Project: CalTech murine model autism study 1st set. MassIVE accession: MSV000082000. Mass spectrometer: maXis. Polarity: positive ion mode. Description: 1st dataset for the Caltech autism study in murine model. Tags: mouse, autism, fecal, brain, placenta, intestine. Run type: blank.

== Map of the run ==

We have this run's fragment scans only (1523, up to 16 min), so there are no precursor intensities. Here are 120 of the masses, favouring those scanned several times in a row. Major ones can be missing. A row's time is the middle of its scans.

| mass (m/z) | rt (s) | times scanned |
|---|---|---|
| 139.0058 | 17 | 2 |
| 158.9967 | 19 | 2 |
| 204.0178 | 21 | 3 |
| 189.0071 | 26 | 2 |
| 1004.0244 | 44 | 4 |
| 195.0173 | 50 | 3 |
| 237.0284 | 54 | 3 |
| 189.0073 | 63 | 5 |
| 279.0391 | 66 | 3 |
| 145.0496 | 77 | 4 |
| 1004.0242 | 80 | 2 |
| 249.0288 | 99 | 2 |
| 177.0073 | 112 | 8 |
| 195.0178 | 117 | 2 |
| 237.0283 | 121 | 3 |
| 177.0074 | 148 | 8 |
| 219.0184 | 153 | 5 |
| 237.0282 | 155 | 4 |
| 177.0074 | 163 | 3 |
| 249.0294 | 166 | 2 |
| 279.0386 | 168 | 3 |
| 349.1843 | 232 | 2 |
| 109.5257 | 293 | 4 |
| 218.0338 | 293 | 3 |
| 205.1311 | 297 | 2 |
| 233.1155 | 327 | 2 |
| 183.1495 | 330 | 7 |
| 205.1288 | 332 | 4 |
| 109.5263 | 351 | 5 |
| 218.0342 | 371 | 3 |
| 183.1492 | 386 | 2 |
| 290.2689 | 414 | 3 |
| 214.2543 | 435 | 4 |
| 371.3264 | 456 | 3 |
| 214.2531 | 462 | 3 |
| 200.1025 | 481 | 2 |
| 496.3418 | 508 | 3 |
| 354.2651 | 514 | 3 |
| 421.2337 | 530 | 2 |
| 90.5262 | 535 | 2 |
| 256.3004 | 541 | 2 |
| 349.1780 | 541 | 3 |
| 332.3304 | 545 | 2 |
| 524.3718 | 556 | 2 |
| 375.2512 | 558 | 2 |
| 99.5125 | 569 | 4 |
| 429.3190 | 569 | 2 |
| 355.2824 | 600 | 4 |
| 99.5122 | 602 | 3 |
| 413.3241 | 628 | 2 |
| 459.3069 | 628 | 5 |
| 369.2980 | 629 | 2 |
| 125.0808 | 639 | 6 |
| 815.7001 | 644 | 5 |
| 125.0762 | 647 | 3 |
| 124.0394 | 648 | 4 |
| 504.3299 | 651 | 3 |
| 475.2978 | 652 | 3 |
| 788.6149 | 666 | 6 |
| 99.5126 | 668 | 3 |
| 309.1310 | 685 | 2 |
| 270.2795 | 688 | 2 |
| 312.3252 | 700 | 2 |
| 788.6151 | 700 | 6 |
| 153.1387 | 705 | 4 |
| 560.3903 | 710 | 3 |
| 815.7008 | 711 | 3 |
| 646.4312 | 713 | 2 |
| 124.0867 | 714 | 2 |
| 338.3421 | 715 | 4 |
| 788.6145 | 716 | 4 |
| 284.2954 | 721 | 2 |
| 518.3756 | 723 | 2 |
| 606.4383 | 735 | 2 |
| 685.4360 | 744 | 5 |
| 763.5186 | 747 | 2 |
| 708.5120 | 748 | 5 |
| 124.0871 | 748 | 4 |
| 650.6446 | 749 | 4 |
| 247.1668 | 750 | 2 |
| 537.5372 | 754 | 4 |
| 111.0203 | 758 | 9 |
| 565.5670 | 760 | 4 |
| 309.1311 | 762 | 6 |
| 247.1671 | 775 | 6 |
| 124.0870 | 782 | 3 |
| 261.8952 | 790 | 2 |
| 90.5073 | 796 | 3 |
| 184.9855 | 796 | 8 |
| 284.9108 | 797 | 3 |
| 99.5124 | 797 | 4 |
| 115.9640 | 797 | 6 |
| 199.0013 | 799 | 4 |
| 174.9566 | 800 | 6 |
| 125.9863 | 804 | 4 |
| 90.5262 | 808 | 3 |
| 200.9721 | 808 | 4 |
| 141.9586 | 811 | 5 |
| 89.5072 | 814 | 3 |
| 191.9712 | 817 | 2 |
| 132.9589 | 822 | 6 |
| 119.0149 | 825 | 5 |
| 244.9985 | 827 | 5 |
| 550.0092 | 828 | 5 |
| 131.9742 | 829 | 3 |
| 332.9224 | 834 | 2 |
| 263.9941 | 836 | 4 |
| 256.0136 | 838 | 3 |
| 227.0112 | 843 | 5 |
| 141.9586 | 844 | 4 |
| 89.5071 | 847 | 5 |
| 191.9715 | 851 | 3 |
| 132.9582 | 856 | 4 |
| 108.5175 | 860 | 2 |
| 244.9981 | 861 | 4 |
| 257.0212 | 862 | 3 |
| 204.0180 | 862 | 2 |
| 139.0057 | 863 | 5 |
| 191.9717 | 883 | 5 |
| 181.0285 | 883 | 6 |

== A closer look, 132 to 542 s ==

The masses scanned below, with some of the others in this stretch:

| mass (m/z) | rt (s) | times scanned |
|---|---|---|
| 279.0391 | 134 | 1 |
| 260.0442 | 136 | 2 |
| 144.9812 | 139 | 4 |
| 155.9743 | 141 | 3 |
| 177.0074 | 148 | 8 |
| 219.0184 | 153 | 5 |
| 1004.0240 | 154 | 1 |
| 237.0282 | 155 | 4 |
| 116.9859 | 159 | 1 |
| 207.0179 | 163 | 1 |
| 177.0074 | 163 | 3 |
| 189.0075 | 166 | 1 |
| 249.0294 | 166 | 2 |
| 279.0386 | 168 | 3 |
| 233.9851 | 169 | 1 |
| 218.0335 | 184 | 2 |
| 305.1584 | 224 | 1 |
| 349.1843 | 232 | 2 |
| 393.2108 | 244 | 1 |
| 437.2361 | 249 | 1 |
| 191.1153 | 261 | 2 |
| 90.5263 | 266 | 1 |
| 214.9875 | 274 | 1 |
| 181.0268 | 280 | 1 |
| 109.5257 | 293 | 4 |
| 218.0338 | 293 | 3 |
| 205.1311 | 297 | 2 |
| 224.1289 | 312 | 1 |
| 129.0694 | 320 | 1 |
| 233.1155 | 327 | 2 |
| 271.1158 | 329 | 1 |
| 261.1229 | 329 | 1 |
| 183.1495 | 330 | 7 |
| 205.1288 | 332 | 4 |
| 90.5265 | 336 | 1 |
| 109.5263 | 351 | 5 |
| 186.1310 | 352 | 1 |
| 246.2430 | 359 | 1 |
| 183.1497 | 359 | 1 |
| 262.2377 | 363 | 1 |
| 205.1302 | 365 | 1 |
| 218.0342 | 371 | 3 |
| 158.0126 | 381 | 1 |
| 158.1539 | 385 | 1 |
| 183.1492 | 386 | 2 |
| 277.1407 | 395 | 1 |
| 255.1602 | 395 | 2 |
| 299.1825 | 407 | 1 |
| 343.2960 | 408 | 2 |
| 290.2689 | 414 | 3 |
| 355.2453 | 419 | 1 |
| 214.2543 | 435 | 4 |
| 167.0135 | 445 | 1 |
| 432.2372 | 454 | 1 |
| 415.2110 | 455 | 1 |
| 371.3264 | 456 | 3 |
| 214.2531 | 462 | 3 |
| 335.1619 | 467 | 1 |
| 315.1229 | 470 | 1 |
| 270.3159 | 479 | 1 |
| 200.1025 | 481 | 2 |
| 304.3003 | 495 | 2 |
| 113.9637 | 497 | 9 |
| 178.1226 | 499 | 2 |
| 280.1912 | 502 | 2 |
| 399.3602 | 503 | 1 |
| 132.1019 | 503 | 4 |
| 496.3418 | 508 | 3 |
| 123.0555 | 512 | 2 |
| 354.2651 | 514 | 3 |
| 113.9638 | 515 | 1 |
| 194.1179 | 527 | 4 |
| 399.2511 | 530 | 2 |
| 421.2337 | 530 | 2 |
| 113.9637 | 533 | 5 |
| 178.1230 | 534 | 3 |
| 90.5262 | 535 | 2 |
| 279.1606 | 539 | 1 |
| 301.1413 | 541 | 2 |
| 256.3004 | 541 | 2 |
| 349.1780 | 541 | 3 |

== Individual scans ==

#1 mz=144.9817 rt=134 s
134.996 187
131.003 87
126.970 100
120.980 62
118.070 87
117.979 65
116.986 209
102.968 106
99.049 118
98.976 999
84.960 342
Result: Likely inorganic or metal-containing ion. Confidence 0.80.

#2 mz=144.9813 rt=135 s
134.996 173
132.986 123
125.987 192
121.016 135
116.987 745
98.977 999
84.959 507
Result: Likely inorganic or metal-containing ion. Confidence 0.80.

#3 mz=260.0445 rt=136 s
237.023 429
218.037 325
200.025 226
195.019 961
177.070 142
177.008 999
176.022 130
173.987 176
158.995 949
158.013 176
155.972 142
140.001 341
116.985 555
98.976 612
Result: Probably not a sample metabolite as such: calcium adduct ion, CaC8H14NO6+. Confidence 0.95.

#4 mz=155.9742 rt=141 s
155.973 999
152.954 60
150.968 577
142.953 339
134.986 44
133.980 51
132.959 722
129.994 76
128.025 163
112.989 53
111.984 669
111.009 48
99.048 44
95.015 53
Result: Likely inorganic or metal-containing ion. Confidence 0.80.

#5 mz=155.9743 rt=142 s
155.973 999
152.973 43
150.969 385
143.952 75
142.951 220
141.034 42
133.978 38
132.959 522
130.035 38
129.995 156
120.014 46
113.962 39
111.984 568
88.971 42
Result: Likely inorganic or metal-containing ion. Confidence 0.80.

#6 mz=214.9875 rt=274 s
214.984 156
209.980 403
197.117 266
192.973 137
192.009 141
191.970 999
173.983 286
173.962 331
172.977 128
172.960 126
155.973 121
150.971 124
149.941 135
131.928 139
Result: Losses from the precursor: C2H2O to 172.977, CH2O2 + H2O to 150.971.

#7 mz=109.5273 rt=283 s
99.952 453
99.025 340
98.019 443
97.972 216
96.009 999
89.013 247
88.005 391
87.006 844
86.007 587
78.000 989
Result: Unassigned.

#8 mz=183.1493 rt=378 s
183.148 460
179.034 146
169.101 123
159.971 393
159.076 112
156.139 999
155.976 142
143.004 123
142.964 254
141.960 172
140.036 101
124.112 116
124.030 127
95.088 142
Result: Best ion formula, uncertain: C10H19N2O+. Some main peaks are unassigned, so the spectrum may be mixed.

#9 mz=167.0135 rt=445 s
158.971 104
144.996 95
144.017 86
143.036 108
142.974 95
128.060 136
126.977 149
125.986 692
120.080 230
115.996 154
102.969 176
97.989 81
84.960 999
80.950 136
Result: Probably not a sample metabolite as such: calcium adduct ion, CaC5H7N2O2+. This scan alone may not settle the call. Confidence 0.71.

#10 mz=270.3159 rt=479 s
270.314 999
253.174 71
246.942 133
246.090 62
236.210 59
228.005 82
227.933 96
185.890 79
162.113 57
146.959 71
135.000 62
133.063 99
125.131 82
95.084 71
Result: Best ion formula, uncertain: C18H40N+. This scan alone may not settle the call.

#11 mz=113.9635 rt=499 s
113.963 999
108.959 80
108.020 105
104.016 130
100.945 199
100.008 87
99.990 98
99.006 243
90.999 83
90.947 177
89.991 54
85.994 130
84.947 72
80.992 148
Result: Probably not a sample metabolite as such: iron adduct ion, FeC2H4NO+. This scan alone may not settle the call. Confidence 0.90.

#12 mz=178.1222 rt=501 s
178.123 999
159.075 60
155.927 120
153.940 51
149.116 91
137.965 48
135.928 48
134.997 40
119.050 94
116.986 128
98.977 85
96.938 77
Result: The ion is C11H16NO+. This scan alone may not settle the call.

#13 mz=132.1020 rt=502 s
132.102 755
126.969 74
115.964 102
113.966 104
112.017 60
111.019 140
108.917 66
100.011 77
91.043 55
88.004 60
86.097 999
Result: C6H14NO2+; most likely C6H13NO2 as [M+H]+. No structure assigned. Confidence 0.93. Likely class: Carboxylic acids and derivatives. This scan alone may not settle the call.
Chance of each structure for C6H13NO2 [M+H]+: Leucine, CC(C)CC(N)C(=O)O, p=0.39 | Isoleucine, CCC(C)C(N)C(=O)O, p=0.11 | none of these, p=0.50
Assigned peaks: 132.102 C6H14NO2+ (precursor) | 86.097 C5H12N+

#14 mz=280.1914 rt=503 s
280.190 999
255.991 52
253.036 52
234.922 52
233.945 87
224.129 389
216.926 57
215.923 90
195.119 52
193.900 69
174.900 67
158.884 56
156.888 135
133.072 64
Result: Best ion formula, uncertain: C16H26NO3+. This scan alone may not settle the call.

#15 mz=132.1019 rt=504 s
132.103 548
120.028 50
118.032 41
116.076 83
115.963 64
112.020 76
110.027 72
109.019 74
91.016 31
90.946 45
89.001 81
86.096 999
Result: Losses from the precursor: CH2O2 to 86.096. Ranked ion formulas (unconfirmed): C6H14NO2+ 0.16.

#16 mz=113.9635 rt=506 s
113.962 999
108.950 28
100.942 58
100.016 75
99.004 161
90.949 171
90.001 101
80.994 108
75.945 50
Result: Probably not a sample metabolite as such: iron adduct ion, FeC2H4NO+. Confidence 0.97.

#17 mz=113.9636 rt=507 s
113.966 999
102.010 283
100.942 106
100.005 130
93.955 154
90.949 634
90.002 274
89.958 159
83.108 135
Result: Probably not a sample metabolite as such: iron adduct ion, FeC2H4NO+. This scan alone may not settle the call. Confidence 0.95.

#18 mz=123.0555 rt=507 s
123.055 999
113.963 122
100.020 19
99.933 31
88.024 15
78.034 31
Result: Best ion formula, uncertain: C6H7N2O+. This scan alone may not settle the call.

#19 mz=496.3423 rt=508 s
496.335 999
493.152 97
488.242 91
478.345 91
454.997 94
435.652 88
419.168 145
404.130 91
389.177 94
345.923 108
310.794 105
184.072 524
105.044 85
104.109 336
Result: Best ion formula, uncertain: C24H51NO7P+. This scan alone may not settle the call.

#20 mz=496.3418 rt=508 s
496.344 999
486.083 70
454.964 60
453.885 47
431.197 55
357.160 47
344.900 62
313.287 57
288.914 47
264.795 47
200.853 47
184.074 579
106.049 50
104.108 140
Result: Ranked ion formulas (unconfirmed): C31H46NO4+ 0.10. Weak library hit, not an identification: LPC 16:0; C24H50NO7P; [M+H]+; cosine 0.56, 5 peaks.

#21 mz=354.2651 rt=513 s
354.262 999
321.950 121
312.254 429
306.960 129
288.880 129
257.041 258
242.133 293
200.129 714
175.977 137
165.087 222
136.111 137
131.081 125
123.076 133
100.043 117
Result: Best ion formula, uncertain: C20H36NO4+. This scan alone may not settle the call. Some main peaks are unassigned, so the spectrum may be mixed.

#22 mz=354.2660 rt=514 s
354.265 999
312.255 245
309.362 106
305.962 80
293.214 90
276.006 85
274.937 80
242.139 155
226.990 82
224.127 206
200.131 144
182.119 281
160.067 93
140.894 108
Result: Best ion formula, uncertain: C20H36NO4+. This scan alone may not settle the call.

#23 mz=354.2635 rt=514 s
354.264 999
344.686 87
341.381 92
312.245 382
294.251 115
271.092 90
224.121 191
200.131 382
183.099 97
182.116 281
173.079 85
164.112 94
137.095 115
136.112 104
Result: Best ion formula, uncertain: C20H36NO4+.

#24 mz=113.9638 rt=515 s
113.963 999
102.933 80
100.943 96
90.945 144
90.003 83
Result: Probably not a sample metabolite as such: iron adduct ion, FeC2H4NO+. This scan alone may not settle the call. Confidence 0.93.

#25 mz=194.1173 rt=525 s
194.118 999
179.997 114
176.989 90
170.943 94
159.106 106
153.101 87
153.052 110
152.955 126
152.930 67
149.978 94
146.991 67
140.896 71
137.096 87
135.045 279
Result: Best ion formula, uncertain: C11H16NO2+.

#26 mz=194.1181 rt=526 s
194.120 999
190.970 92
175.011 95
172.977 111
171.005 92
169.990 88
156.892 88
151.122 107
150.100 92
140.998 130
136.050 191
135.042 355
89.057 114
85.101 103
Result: Unknown.

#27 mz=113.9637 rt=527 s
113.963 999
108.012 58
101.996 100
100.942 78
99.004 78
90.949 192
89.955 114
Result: Probably not a sample metabolite as such: iron adduct ion, FeC2H4NO+. This scan alone may not settle the call. Confidence 0.93.

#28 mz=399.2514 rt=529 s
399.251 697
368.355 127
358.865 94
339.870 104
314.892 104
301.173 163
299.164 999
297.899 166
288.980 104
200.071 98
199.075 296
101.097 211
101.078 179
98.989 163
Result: Best ion formula, uncertain: C18H40O7P+.

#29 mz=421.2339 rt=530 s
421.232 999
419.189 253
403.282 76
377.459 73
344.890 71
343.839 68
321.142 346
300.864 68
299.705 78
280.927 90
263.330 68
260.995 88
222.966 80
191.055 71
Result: Best ion formula, uncertain: C18H39NaO7P+. This scan alone may not settle the call.

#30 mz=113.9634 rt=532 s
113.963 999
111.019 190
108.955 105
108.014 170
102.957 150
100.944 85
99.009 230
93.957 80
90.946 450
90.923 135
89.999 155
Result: Probably not a sample metabolite as such: iron adduct ion, FeC2H4NO+. Confidence 0.97.

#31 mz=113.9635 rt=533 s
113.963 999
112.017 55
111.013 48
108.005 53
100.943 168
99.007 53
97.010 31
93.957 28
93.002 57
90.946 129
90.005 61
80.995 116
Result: Probably not a sample metabolite as such: iron adduct ion, FeC2H4NO+. This scan alone may not settle the call. Confidence 0.95.

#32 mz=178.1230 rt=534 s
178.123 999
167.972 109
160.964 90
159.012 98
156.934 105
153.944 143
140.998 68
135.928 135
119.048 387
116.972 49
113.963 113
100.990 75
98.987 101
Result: The ion is C11H16NO+. This scan alone may not settle the call.

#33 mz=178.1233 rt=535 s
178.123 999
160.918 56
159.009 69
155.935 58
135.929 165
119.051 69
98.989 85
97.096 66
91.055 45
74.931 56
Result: The ion is C11H16NO+. This scan alone may not settle the call.

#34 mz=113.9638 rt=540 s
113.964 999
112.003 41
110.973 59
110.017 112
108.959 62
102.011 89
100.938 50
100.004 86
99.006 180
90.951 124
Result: Probably not a sample metabolite as such: iron adduct ion, FeC2H4NO+. This scan alone may not settle the call. Confidence 0.95.

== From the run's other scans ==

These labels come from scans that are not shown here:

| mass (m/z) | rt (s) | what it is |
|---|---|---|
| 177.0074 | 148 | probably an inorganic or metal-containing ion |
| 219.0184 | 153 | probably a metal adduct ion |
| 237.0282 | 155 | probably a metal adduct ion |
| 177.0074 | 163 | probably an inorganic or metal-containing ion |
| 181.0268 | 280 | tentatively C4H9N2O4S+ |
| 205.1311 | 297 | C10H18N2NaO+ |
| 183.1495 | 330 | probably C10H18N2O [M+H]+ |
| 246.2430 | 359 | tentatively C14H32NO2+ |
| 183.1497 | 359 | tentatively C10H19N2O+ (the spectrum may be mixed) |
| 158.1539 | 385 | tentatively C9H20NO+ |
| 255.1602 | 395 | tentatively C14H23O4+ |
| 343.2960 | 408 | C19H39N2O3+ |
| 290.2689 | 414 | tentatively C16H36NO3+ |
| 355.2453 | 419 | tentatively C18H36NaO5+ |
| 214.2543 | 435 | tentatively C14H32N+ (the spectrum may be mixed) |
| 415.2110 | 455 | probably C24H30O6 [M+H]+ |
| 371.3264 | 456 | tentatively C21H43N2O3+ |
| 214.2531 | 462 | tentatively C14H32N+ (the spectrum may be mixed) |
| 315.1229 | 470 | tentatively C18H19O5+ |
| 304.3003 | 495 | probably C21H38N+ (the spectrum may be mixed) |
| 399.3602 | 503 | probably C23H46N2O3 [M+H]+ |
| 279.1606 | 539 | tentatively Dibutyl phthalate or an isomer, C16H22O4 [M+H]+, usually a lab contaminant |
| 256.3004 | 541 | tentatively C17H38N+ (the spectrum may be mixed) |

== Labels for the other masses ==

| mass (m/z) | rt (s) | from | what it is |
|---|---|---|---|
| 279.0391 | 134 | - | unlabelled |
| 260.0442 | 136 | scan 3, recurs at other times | probably a calcium adduct ion (perhaps background, or a peak's tail) |
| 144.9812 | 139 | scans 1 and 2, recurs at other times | probably an inorganic or metal-containing ion (perhaps background, or a peak's tail) |
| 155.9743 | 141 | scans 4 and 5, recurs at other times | probably an inorganic or metal-containing ion (perhaps background, or a peak's tail) |
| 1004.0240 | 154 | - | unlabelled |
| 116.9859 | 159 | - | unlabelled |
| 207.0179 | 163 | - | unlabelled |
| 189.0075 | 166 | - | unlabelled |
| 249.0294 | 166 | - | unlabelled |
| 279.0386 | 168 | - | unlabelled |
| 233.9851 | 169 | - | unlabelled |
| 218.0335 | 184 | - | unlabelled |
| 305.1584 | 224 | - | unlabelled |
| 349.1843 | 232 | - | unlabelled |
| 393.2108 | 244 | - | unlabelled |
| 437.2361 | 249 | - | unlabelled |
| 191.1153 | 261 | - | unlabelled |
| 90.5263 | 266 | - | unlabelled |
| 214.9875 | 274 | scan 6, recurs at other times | unlabelled (perhaps background, or a peak's tail) |
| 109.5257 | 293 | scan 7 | unlabelled |
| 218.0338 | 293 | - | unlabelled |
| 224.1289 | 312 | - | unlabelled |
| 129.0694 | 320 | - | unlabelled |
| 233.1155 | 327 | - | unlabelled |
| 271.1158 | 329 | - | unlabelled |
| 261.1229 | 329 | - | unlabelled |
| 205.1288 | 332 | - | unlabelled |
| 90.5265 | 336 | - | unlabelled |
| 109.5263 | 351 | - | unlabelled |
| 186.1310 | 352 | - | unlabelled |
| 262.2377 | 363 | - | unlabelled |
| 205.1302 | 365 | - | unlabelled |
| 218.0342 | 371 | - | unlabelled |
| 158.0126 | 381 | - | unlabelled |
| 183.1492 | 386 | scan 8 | tentatively C10H19N2O+ (the spectrum may be mixed) |
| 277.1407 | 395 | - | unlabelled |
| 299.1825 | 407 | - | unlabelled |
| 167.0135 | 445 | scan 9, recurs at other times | probably a calcium adduct ion (perhaps background, or a peak's tail) |
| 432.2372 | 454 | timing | probably [M+NH4]+ of the molecule that gives 415.2110 (C24H30O6) |
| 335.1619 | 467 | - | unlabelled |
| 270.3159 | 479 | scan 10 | tentatively C18H40N+ |
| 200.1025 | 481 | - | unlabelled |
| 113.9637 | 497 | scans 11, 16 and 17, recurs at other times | probably an iron adduct ion (perhaps background, or a peak's tail) |
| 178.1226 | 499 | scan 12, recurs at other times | probably C11H16NO+ (perhaps background, or a peak's tail) |
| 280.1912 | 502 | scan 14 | tentatively C16H26NO3+ |
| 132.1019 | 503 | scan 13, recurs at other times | probably C6H13NO2 [M+H]+ (perhaps background, or a peak's tail) |
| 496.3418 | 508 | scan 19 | tentatively C24H51NO7P+ |
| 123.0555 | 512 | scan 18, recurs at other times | tentatively C6H7N2O+ (perhaps background, or a peak's tail) |
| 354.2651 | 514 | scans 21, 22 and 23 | tentatively C20H36NO4+ (the spectrum may be mixed) |
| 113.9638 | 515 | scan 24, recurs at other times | probably an iron adduct ion (perhaps background, or a peak's tail) |
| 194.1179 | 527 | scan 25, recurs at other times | tentatively C11H16NO2+ (perhaps background, or a peak's tail) |
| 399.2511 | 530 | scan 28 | tentatively C18H40O7P+ |
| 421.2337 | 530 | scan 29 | tentatively C18H39NaO7P+ |
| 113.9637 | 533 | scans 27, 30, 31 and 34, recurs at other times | probably an iron adduct ion (perhaps background, or a peak's tail) |
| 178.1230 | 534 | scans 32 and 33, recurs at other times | probably C11H16NO+ (perhaps background, or a peak's tail) |
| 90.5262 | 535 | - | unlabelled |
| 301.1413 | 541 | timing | probably [M+Na]+ of the molecule that gives 279.1606 (tentatively Dibutyl phthalate or an isomer), usually a lab contaminant |
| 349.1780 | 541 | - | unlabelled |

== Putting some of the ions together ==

- At 455 s, 2 masses probably come from one molecule, C24H30O6: 415.2110 [M+H]+ and 432.2372 [M+NH4]+.
- At 539 s, 2 masses probably come from one molecule, tentatively Dibutyl phthalate or an isomer (C16H22O4), usually a lab contaminant: 279.1606 [M+H]+ and 301.1413 [M+Na]+.